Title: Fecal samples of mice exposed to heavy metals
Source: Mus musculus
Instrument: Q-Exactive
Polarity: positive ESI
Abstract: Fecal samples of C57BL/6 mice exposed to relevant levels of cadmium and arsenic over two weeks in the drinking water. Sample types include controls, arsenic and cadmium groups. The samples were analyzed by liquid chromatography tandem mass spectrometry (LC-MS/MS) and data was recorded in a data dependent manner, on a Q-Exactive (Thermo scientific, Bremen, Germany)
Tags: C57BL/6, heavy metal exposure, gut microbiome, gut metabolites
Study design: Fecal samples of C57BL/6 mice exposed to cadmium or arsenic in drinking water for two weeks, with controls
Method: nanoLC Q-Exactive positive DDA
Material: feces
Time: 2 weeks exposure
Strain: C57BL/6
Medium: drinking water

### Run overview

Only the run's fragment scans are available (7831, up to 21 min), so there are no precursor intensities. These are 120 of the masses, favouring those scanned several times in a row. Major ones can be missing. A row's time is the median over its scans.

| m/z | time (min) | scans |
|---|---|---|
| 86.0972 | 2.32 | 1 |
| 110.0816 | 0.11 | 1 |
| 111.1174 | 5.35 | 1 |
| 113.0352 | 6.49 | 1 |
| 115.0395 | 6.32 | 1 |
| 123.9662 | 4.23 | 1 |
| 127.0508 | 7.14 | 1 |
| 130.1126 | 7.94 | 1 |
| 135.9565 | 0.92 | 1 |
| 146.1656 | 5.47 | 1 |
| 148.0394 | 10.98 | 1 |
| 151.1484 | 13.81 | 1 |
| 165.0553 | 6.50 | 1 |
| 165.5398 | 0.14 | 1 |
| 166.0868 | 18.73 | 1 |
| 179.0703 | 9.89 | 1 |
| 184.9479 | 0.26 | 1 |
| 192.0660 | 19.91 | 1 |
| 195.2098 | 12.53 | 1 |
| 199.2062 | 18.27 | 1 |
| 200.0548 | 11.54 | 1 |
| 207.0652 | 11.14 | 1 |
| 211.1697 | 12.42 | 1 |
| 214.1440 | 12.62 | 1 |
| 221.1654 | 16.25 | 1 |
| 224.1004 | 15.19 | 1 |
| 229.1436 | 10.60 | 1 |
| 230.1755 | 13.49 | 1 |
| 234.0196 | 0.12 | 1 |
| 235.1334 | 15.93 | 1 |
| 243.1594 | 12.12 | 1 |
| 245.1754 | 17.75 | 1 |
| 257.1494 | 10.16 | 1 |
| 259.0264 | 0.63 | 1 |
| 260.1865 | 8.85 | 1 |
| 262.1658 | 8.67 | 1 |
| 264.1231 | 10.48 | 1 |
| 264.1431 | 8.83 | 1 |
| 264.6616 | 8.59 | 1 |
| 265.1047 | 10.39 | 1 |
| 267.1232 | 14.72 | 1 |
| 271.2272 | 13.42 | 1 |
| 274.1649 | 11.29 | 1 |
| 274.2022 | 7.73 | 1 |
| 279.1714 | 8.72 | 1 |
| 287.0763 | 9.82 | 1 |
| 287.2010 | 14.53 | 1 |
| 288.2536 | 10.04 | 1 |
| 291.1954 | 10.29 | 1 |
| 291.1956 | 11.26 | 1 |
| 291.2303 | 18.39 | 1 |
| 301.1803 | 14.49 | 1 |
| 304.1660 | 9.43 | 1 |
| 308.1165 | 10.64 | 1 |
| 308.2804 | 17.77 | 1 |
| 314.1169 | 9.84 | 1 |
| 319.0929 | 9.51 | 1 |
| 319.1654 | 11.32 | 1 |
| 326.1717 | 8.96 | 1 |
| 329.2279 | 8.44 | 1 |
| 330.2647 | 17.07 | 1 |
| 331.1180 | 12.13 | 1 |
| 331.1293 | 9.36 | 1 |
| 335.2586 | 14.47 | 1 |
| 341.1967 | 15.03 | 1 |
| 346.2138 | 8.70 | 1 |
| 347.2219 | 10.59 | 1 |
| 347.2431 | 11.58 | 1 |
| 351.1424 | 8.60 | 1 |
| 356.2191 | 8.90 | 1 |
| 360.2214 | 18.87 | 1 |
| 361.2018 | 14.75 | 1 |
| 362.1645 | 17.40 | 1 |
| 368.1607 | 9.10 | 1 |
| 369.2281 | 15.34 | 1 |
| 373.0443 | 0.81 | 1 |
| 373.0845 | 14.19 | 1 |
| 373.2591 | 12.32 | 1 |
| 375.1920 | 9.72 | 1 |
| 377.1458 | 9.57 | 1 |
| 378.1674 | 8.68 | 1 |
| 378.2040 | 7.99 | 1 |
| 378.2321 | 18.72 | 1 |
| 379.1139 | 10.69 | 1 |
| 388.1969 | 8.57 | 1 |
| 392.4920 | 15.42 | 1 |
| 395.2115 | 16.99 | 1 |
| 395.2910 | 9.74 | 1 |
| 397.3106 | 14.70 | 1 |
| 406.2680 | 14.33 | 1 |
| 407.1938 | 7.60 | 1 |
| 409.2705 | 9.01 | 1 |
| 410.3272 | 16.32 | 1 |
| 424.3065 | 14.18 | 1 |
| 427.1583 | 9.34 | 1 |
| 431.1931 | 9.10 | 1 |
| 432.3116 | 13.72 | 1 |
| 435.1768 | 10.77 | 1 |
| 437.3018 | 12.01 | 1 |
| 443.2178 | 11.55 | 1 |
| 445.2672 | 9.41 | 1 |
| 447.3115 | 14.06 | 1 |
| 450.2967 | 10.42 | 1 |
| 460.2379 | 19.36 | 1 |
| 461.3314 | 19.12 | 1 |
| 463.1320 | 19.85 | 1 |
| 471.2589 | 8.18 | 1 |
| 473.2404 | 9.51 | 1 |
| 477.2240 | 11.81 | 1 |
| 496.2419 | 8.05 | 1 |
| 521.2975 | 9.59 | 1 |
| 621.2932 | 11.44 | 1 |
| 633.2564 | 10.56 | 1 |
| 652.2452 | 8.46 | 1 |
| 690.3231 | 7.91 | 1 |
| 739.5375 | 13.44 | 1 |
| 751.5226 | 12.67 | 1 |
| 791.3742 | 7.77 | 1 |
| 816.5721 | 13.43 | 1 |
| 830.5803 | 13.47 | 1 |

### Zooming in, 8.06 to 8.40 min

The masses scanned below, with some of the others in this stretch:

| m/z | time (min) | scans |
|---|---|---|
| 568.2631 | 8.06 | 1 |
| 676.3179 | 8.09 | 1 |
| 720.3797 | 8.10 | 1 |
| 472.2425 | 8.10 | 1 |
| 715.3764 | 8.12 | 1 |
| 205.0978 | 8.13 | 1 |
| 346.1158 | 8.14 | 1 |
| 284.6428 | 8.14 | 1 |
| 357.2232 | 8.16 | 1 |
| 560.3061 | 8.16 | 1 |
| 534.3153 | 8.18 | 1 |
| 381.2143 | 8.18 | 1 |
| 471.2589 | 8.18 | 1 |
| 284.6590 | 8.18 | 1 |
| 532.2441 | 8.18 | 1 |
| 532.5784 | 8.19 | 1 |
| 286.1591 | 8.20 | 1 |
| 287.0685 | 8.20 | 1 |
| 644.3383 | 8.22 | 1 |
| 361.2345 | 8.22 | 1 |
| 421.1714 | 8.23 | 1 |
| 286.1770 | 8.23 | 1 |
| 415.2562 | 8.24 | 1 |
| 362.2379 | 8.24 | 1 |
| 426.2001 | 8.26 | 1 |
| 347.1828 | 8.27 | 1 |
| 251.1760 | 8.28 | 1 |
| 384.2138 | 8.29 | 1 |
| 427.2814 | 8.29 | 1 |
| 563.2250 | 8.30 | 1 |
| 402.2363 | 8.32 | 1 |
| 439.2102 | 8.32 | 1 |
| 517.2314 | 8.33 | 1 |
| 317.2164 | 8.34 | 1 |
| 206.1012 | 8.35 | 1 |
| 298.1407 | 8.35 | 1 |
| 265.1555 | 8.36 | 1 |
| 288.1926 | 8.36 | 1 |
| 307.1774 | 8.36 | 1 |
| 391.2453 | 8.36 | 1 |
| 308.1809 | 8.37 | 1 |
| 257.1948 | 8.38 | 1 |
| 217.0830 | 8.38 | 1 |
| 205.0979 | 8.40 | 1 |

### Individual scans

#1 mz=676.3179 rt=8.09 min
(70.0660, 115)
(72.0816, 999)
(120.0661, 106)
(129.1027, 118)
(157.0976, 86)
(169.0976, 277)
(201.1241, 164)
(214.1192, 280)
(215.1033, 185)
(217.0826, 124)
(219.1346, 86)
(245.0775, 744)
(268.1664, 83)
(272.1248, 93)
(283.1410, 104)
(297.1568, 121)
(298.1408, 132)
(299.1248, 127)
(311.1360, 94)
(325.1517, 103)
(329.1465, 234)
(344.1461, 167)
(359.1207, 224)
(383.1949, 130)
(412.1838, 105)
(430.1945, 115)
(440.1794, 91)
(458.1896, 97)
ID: Likely formula C27H45N7O13 ([M+H]+, ion C27H46N7O13+).
Assigned peaks:
- 70.0660 C4H8N+
- 72.0816 C4H10N+
- 120.0661 C4H10NO3+
- 129.1027 C6H13N2O+
- 157.0976 C7H13N2O2+
- 169.0976 C8H13N2O2+
- 201.1241 C9H17N2O3+
- 214.1192 C9H16N3O3+
- 215.1033 C9H15N2O4+
- 217.0826 C8H13N2O5+
- 219.1346 C9H19N2O4+
- 245.0775 C9H13N2O6+
- 268.1664 C13H22N3O3+
- 272.1248 C11H18N3O5+
- 298.1408 C13H20N3O5+
- 299.1248 C13H19N2O6+

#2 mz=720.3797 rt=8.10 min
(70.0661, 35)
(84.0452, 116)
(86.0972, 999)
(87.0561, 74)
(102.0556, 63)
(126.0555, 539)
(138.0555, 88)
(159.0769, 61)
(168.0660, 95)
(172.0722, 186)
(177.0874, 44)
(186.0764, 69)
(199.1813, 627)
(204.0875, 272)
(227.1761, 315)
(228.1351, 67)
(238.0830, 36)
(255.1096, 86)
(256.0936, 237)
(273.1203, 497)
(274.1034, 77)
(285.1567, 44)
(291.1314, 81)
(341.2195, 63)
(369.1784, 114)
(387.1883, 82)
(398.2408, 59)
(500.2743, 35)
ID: Likely formula C30H53N7O13 ([M+H]+, ion C30H54N7O13+). Likely class: Polypeptides.
Assigned peaks:
- 84.0452 C4H6NO+
- 86.0972 C5H12N+
- 87.0561 C3H7N2O+
- 102.0556 C4H8NO2+
- 126.0555 C6H8NO2+
- 138.0555 C7H8NO2+
- 159.0769 C6H11N2O3+
- 168.0660 C8H10NO3+
- 172.0722 C6H10N3O3+
- 177.0874 C6H13N2O4+
- 186.0764 C8H12NO4+
- 199.1813 C11H23N2O+
- 204.0875 C8H14NO5+
- 227.1761 C12H23N2O2+
- 228.1351 C10H18N3O3+
- 256.0936 C10H14N3O5+
- 291.1314 C10H19N4O6+

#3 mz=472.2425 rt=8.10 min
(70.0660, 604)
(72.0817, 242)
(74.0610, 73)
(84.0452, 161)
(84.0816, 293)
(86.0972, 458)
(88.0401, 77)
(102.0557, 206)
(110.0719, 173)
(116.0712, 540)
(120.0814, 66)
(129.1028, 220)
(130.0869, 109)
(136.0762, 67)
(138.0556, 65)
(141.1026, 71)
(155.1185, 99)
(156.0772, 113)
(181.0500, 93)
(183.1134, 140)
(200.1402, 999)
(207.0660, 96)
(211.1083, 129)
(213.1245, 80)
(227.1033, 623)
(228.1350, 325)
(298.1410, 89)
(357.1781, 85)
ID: Likely formula C20H33N5O8 ([M+H]+, ion C20H34N5O8+).
Assigned peaks:
- 70.0660 C4H8N+
- 72.0817 C4H10N+
- 74.0610 C3H8NO+
- 84.0452 C4H6NO+
- 84.0816 C5H10N+
- 86.0972 C5H12N+
- 88.0401 C3H6NO2+
- 102.0557 C4H8NO2+
- 110.0719 C5H8N3+
- 116.0712 C5H10NO2+
- 120.0814 C8H10N+
- 129.1028 C6H13N2O+
- 130.0869 C6H12NO2+
- 136.0762 C8H10NO+
- 138.0556 C7H8NO2+
- 141.1026 C7H13N2O+
- 155.1185 C8H15N2O+
- 156.0772 C6H10N3O2+
- 181.0500 C9H9O4+
- 183.1134 C9H15N2O2+
- 200.1402 C9H18N3O2+
- 207.0660 C11H11O4+
- 211.1083 C10H15N2O3+
- 213.1245 C10H17N2O3+
- 227.1033 C10H15N2O4+
- 228.1350 C10H18N3O3+
- 298.1410 C13H20N3O5+
- 357.1781 C15H25N4O6+
Chance of each structure for C20H33N5O8 [M+H]+:
- CC(C)C(NC(=O)C(N)CCC(N)=O)C(=O)NC(CCC(=O)O)C(=O)N1CCCC1C(=O)O (in silico): 0.17
- not listed: 0.83

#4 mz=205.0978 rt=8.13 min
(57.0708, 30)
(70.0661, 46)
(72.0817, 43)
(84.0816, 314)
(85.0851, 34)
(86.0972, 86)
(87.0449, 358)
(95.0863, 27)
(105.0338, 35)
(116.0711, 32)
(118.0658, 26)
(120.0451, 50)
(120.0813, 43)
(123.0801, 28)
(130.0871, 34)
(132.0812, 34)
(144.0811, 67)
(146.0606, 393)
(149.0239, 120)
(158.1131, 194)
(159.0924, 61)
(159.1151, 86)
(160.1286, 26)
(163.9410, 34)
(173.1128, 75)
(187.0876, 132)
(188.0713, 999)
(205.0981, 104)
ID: Composition C11H13N2O2+; not identified further. Likely class: Indoles and derivatives.
Assigned peaks:
- 70.0661 C4H8N+
- 84.0816 C5H10N+
- 87.0449 C4H7O2+
- 120.0451 C7H6NO+ (C4H7NO lost)
- 120.0813 C8H10N+ (C3H3NO2 lost)
- 144.0811 C10H10N+ (CH3NO2 lost)
- 146.0606 C9H8NO+ (C2H5NO lost)
- 159.0924 C10H11N2+ (CH2O2 lost)
- 187.0876 C11H11N2O+ (H2O lost)
- 188.0713 C11H10NO2+ (NH3 lost)
- 205.0981 C11H13N2O2+ precursor

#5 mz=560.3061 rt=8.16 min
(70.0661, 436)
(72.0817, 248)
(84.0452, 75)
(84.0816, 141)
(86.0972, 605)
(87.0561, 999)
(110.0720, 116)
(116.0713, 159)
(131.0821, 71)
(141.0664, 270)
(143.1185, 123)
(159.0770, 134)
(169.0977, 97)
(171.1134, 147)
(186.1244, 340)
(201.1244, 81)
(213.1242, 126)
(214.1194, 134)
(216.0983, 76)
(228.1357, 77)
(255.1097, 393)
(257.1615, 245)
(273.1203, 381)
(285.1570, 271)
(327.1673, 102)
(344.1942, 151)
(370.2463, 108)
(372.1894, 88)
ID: Best ion formula, uncertain: C23H42N7O9+. The call may need more than this one scan.
Assigned peaks:
- 70.0661 C4H8N+
- 72.0817 C4H10N+
- 84.0452 C4H6NO+
- 84.0816 C5H10N+
- 86.0972 C5H12N+
- 87.0561 C3H7N2O+
- 110.0720 C5H8N3+
- 116.0713 C5H10NO2+
- 131.0821 C5H11N2O2+
- 141.0664 C6H9N2O2+
- 143.1185 C7H15N2O+
- 159.0770 C6H11N2O3+
- 169.0977 C8H13N2O2+
- 171.1134 C8H15N2O2+
- 186.1244 C8H16N3O2+
- 201.1244 C9H17N2O3+
- 213.1242 C10H17N2O3+
- 214.1194 C9H16N3O3+
- 216.0983 C8H14N3O4+
- 228.1357 C10H18N3O3+
- 257.1615 C11H21N4O3+
- 372.1894 C15H26N5O6+

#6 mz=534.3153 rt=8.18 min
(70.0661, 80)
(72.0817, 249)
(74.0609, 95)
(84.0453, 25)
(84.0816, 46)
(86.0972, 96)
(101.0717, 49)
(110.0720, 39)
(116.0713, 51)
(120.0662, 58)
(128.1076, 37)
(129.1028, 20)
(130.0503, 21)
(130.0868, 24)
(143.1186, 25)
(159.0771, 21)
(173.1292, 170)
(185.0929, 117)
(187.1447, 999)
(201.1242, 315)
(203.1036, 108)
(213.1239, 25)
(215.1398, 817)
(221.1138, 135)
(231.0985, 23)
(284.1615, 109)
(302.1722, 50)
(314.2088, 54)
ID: Likely formula C23H43N5O9 ([M+H]+, ion C23H44N5O9+). Likely class: Carboxylic acids and derivatives.
Assigned peaks:
- 70.0661 C4H8N+
- 72.0817 C4H10N+
- 74.0609 C3H8NO+
- 84.0816 C5H10N+
- 86.0972 C5H12N+
- 101.0717 C4H9N2O+
- 116.0713 C5H10NO2+
- 120.0662 C4H10NO3+
- 173.1292 C8H17N2O2+
- 185.0929 C8H13N2O3+
- 187.1447 C9H19N2O2+
- 201.1242 C9H17N2O3+
- 203.1036 C8H15N2O4+
- 215.1398 C10H19N2O3+
- 221.1138 C8H17N2O5+
- 284.1615 C13H22N3O4+
- 302.1722 C13H24N3O5+
- 314.2088 C15H28N3O4+

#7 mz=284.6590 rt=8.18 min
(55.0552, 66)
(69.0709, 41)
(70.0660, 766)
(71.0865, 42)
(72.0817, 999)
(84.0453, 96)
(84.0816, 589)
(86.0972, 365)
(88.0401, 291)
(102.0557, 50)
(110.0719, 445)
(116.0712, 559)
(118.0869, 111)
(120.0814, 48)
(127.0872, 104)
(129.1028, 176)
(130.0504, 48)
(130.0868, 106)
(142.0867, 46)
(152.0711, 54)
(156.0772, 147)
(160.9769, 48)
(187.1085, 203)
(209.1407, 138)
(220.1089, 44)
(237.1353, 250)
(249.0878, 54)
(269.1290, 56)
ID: By mass alone: 84.0816 C5H10N+, 84.0453 C4H6NO+, 72.0817 C4H10N+, 70.0660 C4H8N+, 55.0552 C4H7+. Often a marker: 84.0816 (lysine or pipecolate immonium), 70.0660 (proline immonium); isomers are possible.

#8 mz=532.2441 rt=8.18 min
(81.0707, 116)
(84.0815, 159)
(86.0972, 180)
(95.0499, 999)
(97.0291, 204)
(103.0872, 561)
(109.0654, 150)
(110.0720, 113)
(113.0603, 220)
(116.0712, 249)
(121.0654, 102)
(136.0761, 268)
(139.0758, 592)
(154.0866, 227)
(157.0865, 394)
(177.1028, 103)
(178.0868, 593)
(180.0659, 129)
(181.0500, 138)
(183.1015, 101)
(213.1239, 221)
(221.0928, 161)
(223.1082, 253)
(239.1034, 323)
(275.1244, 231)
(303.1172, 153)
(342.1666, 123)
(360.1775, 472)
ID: By mass alone: 116.0712 C5H10NO2+, 113.0603 C6H9O2+, 109.0654 C7H9O+, 103.0872 C4H11N2O+, 97.0291 C5H5O2+, 95.0499 C6H7O+, 86.0972 C5H12N+, 84.0815 C5H10N+, 81.0707 C6H9+. Often a marker: 86.0972 (leucine or isoleucine immonium), 84.0815 (lysine or pipecolate immonium); isomers are possible.

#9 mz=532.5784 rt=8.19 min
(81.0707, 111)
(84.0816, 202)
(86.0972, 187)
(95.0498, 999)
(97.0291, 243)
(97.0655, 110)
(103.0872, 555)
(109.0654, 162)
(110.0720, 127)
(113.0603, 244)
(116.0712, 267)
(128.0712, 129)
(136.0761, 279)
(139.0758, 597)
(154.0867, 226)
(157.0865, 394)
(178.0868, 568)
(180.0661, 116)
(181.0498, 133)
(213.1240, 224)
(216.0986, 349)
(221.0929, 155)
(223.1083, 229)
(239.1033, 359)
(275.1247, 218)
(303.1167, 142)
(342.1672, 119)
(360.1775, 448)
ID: By mass alone: 116.0712 C5H10NO2+, 109.0654 C7H9O+, 103.0872 C4H11N2O+, 97.0655 C6H9O+, 97.0291 C5H5O2+, 95.0498 C6H7O+, 86.0972 C5H12N+, 84.0816 C5H10N+, 81.0707 C6H9+. Often a marker: 86.0972 (leucine or isoleucine immonium), 84.0816 (lysine or pipecolate immonium); isomers are possible.

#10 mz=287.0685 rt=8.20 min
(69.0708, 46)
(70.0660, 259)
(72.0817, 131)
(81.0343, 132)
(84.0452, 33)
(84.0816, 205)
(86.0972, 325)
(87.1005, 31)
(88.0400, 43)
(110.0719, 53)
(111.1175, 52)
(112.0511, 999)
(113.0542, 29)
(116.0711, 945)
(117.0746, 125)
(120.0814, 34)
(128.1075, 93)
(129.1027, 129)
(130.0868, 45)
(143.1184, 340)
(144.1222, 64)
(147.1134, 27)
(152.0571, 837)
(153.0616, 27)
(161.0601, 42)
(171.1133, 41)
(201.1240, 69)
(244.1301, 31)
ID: By mass alone: 116.0711 C5H10NO2+, 111.1175 C8H15+, 86.0972 C5H12N+, 84.0816 C5H10N+, 81.0343 C5H5O+, 72.0817 C4H10N+, 70.0660 C4H8N+. Often a marker: 86.0972 (leucine or isoleucine immonium), 84.0816 (lysine or pipecolate immonium), 70.0660 (proline immonium); isomers are possible.

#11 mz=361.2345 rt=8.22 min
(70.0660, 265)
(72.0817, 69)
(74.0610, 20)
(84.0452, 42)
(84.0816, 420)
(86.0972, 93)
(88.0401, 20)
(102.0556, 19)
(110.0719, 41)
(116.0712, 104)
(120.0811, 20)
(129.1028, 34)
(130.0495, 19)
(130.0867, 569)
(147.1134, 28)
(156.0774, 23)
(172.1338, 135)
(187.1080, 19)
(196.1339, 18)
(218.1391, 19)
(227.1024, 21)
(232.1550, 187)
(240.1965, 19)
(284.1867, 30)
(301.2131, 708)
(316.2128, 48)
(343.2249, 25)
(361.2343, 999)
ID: Likely formula C17H32N2O6 ([M+H]+, ion C17H33N2O6+).
Assigned peaks:
- 70.0660 C4H8N+
- 72.0817 C4H10N+
- 84.0452 C4H6NO+
- 84.0816 C5H10N+
- 86.0972 C5H12N+
- 116.0712 C5H10NO2+
- 129.1028 C6H13N2O+
- 130.0867 C6H12NO2+
- 147.1134 C6H15N2O2+
- 172.1338 C9H18NO2+
- 232.1550 C11H22NO4+
- 284.1867 C15H26NO4+ (C2H7NO2 lost)
- 301.2131 C15H29N2O4+ (C2H4O2 lost)
- 316.2128 C16H30NO5+ (CH3NO lost)
- 361.2343 C17H33N2O6+ precursor

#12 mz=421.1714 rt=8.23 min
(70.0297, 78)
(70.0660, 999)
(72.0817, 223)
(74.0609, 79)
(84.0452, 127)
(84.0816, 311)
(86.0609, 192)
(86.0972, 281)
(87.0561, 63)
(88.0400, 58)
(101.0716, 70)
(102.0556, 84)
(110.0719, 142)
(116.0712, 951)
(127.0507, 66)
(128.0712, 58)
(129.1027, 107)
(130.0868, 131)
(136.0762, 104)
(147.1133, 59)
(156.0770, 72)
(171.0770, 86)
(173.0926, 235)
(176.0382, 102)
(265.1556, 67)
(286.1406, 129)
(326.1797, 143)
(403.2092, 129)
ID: By mass alone: 173.0926 C7H13N2O3+, 171.0770 C7H11N2O3+, 156.0770 C6H10N3O2+, 147.1133 C6H15N2O2+, 127.0507 C5H7N2O2+, 116.0712 C5H10NO2+, 102.0556 C4H8NO2+, 101.0716 C4H9N2O+, 88.0400 C3H6NO2+, 87.0561 C3H7N2O+, 86.0972 C5H12N+, 86.0609 C4H8NO+, 84.0816 C5H10N+, 84.0452 C4H6NO+, 74.0609 C3H8NO+, 72.0817 C4H10N+, 70.0660 C4H8N+, 70.0297 C3H4NO+. Often a marker: 86.0972 (leucine or isoleucine immonium), 84.0816 (lysine or pipecolate immonium), 70.0660 (proline immonium); isomers are possible.

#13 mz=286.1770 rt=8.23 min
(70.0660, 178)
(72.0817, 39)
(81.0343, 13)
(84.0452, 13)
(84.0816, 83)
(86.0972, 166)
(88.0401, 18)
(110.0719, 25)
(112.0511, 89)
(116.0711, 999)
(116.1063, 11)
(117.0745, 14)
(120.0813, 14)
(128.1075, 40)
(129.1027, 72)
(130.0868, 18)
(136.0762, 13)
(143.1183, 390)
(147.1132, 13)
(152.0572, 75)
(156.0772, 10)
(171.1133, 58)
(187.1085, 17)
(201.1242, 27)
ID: Likely formula C13H23N3O4 ([M+H]+, ion C13H24N3O4+). Likely class: Carboxylic acids and derivatives.
Assigned peaks:
- 70.0660 C4H8N+
- 84.0816 C5H10N+
- 86.0972 C5H12N+
- 112.0511 C4H6N3O+
- 116.0711 C5H10NO2+
- 128.1075 C7H14NO+
- 129.1027 C6H13N2O+
- 143.1183 C7H15N2O+
- 171.1133 C8H15N2O2+
Chance of each structure for C13H23N3O4 [M+H]+:
- Ala-Val-Pro, CC(N)C(=O)NC(C(=O)N1CCCC1C(=O)O)C(C)C: 0.51
- Val-Ala-Pro, CC(NC(=O)C(N)C(C)C)C(=O)N1CCCC1C(=O)O: 0.04
- CC(C)CC(N)C(=O)NCC(=O)N1CCCC1C(=O)O: 0.04
- not listed: 0.41

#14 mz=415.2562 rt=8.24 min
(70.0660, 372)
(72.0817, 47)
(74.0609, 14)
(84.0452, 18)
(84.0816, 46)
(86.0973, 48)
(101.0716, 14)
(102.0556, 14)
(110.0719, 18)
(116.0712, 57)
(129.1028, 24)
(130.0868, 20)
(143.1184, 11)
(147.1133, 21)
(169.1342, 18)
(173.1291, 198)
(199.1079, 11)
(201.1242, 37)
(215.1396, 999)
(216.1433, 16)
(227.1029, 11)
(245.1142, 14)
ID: Likely formula C19H34N4O6 ([M+H]+, ion C19H35N4O6+). Likely class: Polypeptides.
Assigned peaks:
- 70.0660 C4H8N+
- 72.0817 C4H10N+
- 84.0816 C5H10N+
- 86.0973 C5H12N+
- 116.0712 C5H10NO2+
- 173.1291 C8H17N2O2+
- 215.1396 C10H19N2O3+
Chance of each structure for C19H34N4O6 [M+H]+:
- CCC(C)C(NC(=O)C(N)CO)C(=O)N1CCCC1C(=O)NC(C(=O)O)C(C)C (in silico): 0.08
- CC(C)CC(NC(=O)C(N)CO)C(=O)N1CCCC1C(=O)NC(C(=O)O)C(C)C (in silico): 0.04
- not listed: 0.88

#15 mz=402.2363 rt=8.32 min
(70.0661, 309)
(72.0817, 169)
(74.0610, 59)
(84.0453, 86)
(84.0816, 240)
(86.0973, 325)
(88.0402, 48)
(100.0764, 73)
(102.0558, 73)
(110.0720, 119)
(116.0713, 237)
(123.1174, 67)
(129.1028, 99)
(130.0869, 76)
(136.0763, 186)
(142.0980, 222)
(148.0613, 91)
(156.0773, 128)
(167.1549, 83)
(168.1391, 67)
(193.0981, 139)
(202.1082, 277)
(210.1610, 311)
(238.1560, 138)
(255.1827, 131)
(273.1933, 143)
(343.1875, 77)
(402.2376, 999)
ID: Likely formula C17H31N5O6 ([M+H]+, ion C17H32N5O6+).
Assigned peaks:
- 70.0661 C4H8N+
- 72.0817 C4H10N+
- 74.0610 C3H8NO+
- 84.0453 C4H6NO+
- 84.0816 C5H10N+
- 86.0973 C5H12N+
- 88.0402 C3H6NO2+
- 100.0764 C5H10NO+
- 102.0558 C4H8NO2+
- 110.0720 C5H8N3+
- 116.0713 C5H10NO2+
- 123.1174 C9H15+
- 129.1028 C6H13N2O+
- 130.0869 C6H12NO2+
- 136.0763 C8H10NO+
- 142.0980 C6H12N3O+
- 148.0613 C5H10NO4+
- 156.0773 C6H10N3O2+
- 167.1549 C10H19N2+
- 168.1391 C10H18NO+
- 193.0981 C10H13N2O2+
- 202.1082 C9H16NO4+
- 210.1610 C11H20N3O+
- 238.1560 C12H20N3O2+
- 255.1827 C12H23N4O2+
- 273.1933 C12H25N4O3+
- 343.1875 C16H27N2O6+ (CH5N3 lost)
- 402.2376 C17H32N5O6+ precursor

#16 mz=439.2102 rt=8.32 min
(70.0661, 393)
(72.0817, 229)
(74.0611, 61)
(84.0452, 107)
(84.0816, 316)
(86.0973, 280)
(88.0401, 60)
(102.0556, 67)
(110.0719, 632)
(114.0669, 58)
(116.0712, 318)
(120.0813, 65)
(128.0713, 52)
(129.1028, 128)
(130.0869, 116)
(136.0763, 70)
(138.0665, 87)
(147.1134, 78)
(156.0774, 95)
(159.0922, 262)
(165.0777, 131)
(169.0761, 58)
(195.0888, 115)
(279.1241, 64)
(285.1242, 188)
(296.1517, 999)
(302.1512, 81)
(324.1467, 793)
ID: Likely NC(Cc1cnc[nH]1)C(=O)NC(Cc1c[nH]c2ccccc12)C(=O)N1CCCC1C(=O)O or a close isomer (C22H26N6O4, [M+H]+). Likely class: Carboxylic acids and derivatives.
Assigned peaks:
- 70.0661 C4H8N+
- 72.0817 C4H10N+
- 74.0611 C3H8NO+
- 84.0452 C4H6NO+
- 84.0816 C5H10N+
- 86.0973 C5H12N+
- 88.0401 C3H6NO2+
- 102.0556 C4H8NO2+
- 110.0719 C5H8N3+
- 114.0669 C4H8N3O+
- 116.0712 C5H10NO2+
- 120.0813 C8H10N+
- 128.0713 C6H10NO2+
- 129.1028 C6H13N2O+
- 130.0869 C6H12NO2+
- 136.0763 C8H10NO+
- 138.0665 C6H8N3O+
- 147.1134 C6H15N2O2+
- 156.0774 C6H10N3O2+
- 159.0922 C10H11N2+
- 165.0777 C7H9N4O+
- 169.0761 C11H9N2+
- 195.0888 C8H11N4O2+
- 279.1241 C16H15N4O+
- 285.1242 C16H17N2O3+
- 296.1517 C16H18N5O+
- 302.1512 C16H20N3O3+
- 324.1467 C17H18N5O2+

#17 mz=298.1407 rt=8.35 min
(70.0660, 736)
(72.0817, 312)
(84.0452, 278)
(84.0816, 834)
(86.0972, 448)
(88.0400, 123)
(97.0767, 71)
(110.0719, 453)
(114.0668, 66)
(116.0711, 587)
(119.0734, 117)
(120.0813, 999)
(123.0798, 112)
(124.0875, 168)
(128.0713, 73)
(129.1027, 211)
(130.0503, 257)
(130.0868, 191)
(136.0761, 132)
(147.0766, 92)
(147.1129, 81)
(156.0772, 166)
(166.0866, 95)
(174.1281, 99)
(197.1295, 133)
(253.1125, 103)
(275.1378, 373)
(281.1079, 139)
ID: Tentatively Asp-Phe, NC(CC(=O)O)C(=O)NC(Cc1ccccc1)C(=O)O or a related isomer (C13H16N2O5, [M+NH4]+). Likely class: Carboxylic acids and derivatives.
Assigned peaks:
- 70.0660 C4H8N+
- 72.0817 C4H10N+
- 84.0452 C4H6NO+
- 84.0816 C5H10N+
- 86.0972 C5H12N+
- 88.0400 C3H6NO2+
- 97.0767 C5H9N2+
- 110.0719 C5H8N3+
- 114.0668 C4H8N3O+
- 116.0711 C5H10NO2+
- 119.0734 C8H9N+•
- 120.0813 C8H10N+
- 123.0798 C6H9N3+•
- 124.0875 C6H10N3+
- 128.0713 C6H10NO2+
- 129.1027 C6H13N2O+
- 130.0503 C5H8NO3+
- 130.0868 C6H12NO2+
- 136.0761 C8H10NO+
- 147.0766 C5H11N2O3+
- 147.1129 C6H15N2O2+
- 156.0772 C6H10N3O2+
- 166.0866 C9H12NO2+
- 174.1281 C12H16N+
- 197.1295 C10H17N2O2+
Chance of each structure for C13H16N2O5 [M+NH4]+:
- Asp-Phe, NC(CC(=O)O)C(=O)NC(Cc1ccccc1)C(=O)O: 0.35
- H-phe-asp-oh, NC(Cc1ccccc1)C(=O)NC(CC(=O)O)C(=O)O: 0.04
- not listed: 0.61

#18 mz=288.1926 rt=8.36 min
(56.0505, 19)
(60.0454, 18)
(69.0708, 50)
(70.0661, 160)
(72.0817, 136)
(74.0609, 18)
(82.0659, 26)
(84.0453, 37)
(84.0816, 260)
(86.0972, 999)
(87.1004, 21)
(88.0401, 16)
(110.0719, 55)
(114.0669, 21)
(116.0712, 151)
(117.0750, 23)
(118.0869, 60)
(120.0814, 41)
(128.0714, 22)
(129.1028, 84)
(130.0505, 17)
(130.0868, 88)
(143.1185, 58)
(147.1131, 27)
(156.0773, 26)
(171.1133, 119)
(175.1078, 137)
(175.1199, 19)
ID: Tentatively Ile-Gly-Val, CCC(C)C(N)C(=O)NCC(=O)NC(C(=O)O)C(C)C or a related isomer (C13H25N3O4, [M+H]+). Likely class: Polypeptides.
Assigned peaks:
- 69.0708 C5H9+
- 70.0661 C4H8N+
- 72.0817 C4H10N+
- 84.0816 C5H10N+
- 86.0972 C5H12N+
- 110.0719 C5H8N3+
- 116.0712 C5H10NO2+
- 118.0869 C5H12NO2+
- 120.0814 C8H10N+
- 129.1028 C6H13N2O+
- 130.0868 C6H12NO2+
- 143.1185 C7H15N2O+
- 171.1133 C8H15N2O2+
- 175.1078 C7H15N2O3+

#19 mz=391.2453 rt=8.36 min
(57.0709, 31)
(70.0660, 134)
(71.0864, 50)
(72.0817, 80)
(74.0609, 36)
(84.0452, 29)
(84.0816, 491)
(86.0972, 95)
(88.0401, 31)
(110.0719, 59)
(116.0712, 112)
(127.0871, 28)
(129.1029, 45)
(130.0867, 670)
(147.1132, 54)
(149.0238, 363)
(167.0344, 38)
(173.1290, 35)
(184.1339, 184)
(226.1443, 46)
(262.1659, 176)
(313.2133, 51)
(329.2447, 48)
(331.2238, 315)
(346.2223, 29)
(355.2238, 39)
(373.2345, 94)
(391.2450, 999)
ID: Likely formula C18H34N2O7 ([M+H]+, ion C18H35N2O7+). Likely class: Carboxylic acids and derivatives.
Assigned peaks:
- 57.0709 C4H9+
- 70.0660 C4H8N+
- 71.0864 C5H11+
- 72.0817 C4H10N+
- 74.0609 C3H8NO+
- 84.0452 C4H6NO+
- 84.0816 C5H10N+
- 86.0972 C5H12N+
- 88.0401 C3H6NO2+
- 116.0712 C5H10NO2+
- 127.0871 C6H11N2O+
- 129.1029 C6H13N2O+
- 130.0867 C6H12NO2+
- 147.1132 C6H15N2O2+
- 149.0238 C8H5O3+
- 167.0344 C8H7O4+
- 173.1290 C8H17N2O2+
- 184.1339 C10H18NO2+
- 226.1443 C12H20NO3+
- 262.1659 C12H24NO5+
- 313.2133 C16H29N2O4+ (C2H6O3 lost)
- 329.2447 C17H33N2O4+ (CH2O3 lost)
- 331.2238 C16H31N2O5+ (C2H4O2 lost)
- 346.2223 C17H32NO6+ (CH3NO lost)
- 355.2238 C18H31N2O5+ (2 H2O lost)
- 373.2345 C18H33N2O6+ (H2O lost)
- 391.2450 C18H35N2O7+ precursor

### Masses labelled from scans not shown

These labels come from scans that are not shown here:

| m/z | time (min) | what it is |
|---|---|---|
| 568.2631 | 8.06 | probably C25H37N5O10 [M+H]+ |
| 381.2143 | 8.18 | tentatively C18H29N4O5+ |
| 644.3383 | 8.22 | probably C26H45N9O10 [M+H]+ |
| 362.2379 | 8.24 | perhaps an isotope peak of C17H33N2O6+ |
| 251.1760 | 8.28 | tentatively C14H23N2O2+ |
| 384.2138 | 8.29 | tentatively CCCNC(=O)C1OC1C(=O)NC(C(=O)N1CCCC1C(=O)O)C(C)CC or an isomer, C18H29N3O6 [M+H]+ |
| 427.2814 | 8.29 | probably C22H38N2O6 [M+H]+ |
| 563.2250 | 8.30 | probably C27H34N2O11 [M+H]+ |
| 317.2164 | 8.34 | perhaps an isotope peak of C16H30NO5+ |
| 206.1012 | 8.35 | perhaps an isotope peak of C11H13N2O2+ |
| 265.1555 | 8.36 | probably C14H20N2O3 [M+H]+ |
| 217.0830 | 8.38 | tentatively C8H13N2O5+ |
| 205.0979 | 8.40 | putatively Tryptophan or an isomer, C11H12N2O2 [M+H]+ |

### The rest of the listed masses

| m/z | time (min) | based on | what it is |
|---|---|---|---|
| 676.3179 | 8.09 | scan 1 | probably C27H45N7O13 [M+H]+ |
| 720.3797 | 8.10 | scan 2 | probably C30H53N7O13 [M+H]+ |
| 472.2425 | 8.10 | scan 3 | probably C20H33N5O8 [M+H]+ |
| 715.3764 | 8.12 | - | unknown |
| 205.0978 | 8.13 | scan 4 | C11H13N2O2+ |
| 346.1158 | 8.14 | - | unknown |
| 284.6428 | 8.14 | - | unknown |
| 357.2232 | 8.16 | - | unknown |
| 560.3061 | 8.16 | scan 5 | tentatively C23H42N7O9+ |
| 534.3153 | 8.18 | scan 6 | probably C23H43N5O9 [M+H]+ |
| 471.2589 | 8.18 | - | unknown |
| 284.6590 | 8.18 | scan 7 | unknown |
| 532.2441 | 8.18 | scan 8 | unknown |
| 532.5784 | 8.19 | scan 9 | unknown |
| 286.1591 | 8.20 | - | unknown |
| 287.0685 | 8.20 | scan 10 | unknown |
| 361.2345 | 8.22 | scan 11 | probably C17H32N2O6 [M+H]+ |
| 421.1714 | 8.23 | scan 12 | unknown |
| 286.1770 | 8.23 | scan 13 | probably C13H23N3O4 [M+H]+ |
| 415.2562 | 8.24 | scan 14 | probably C19H34N4O6 [M+H]+ |
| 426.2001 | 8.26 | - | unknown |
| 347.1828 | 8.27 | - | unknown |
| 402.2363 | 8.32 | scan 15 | probably C17H31N5O6 [M+H]+ |
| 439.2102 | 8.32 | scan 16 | likely NC(Cc1cnc[nH]1)C(=O)NC(Cc1c[nH]c2ccccc12)C(=O)N1CCCC1C(=O)O or an isomer, C22H26N6O4 [M+H]+ |
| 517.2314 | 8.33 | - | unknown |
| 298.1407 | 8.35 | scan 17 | tentatively Asp-Phe or an isomer, C13H16N2O5 [M+NH4]+ |
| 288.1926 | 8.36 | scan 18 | tentatively Ile-Gly-Val or an isomer, C13H25N3O4 [M+H]+ |
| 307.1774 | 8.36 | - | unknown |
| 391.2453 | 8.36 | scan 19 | probably C18H34N2O7 [M+H]+ |
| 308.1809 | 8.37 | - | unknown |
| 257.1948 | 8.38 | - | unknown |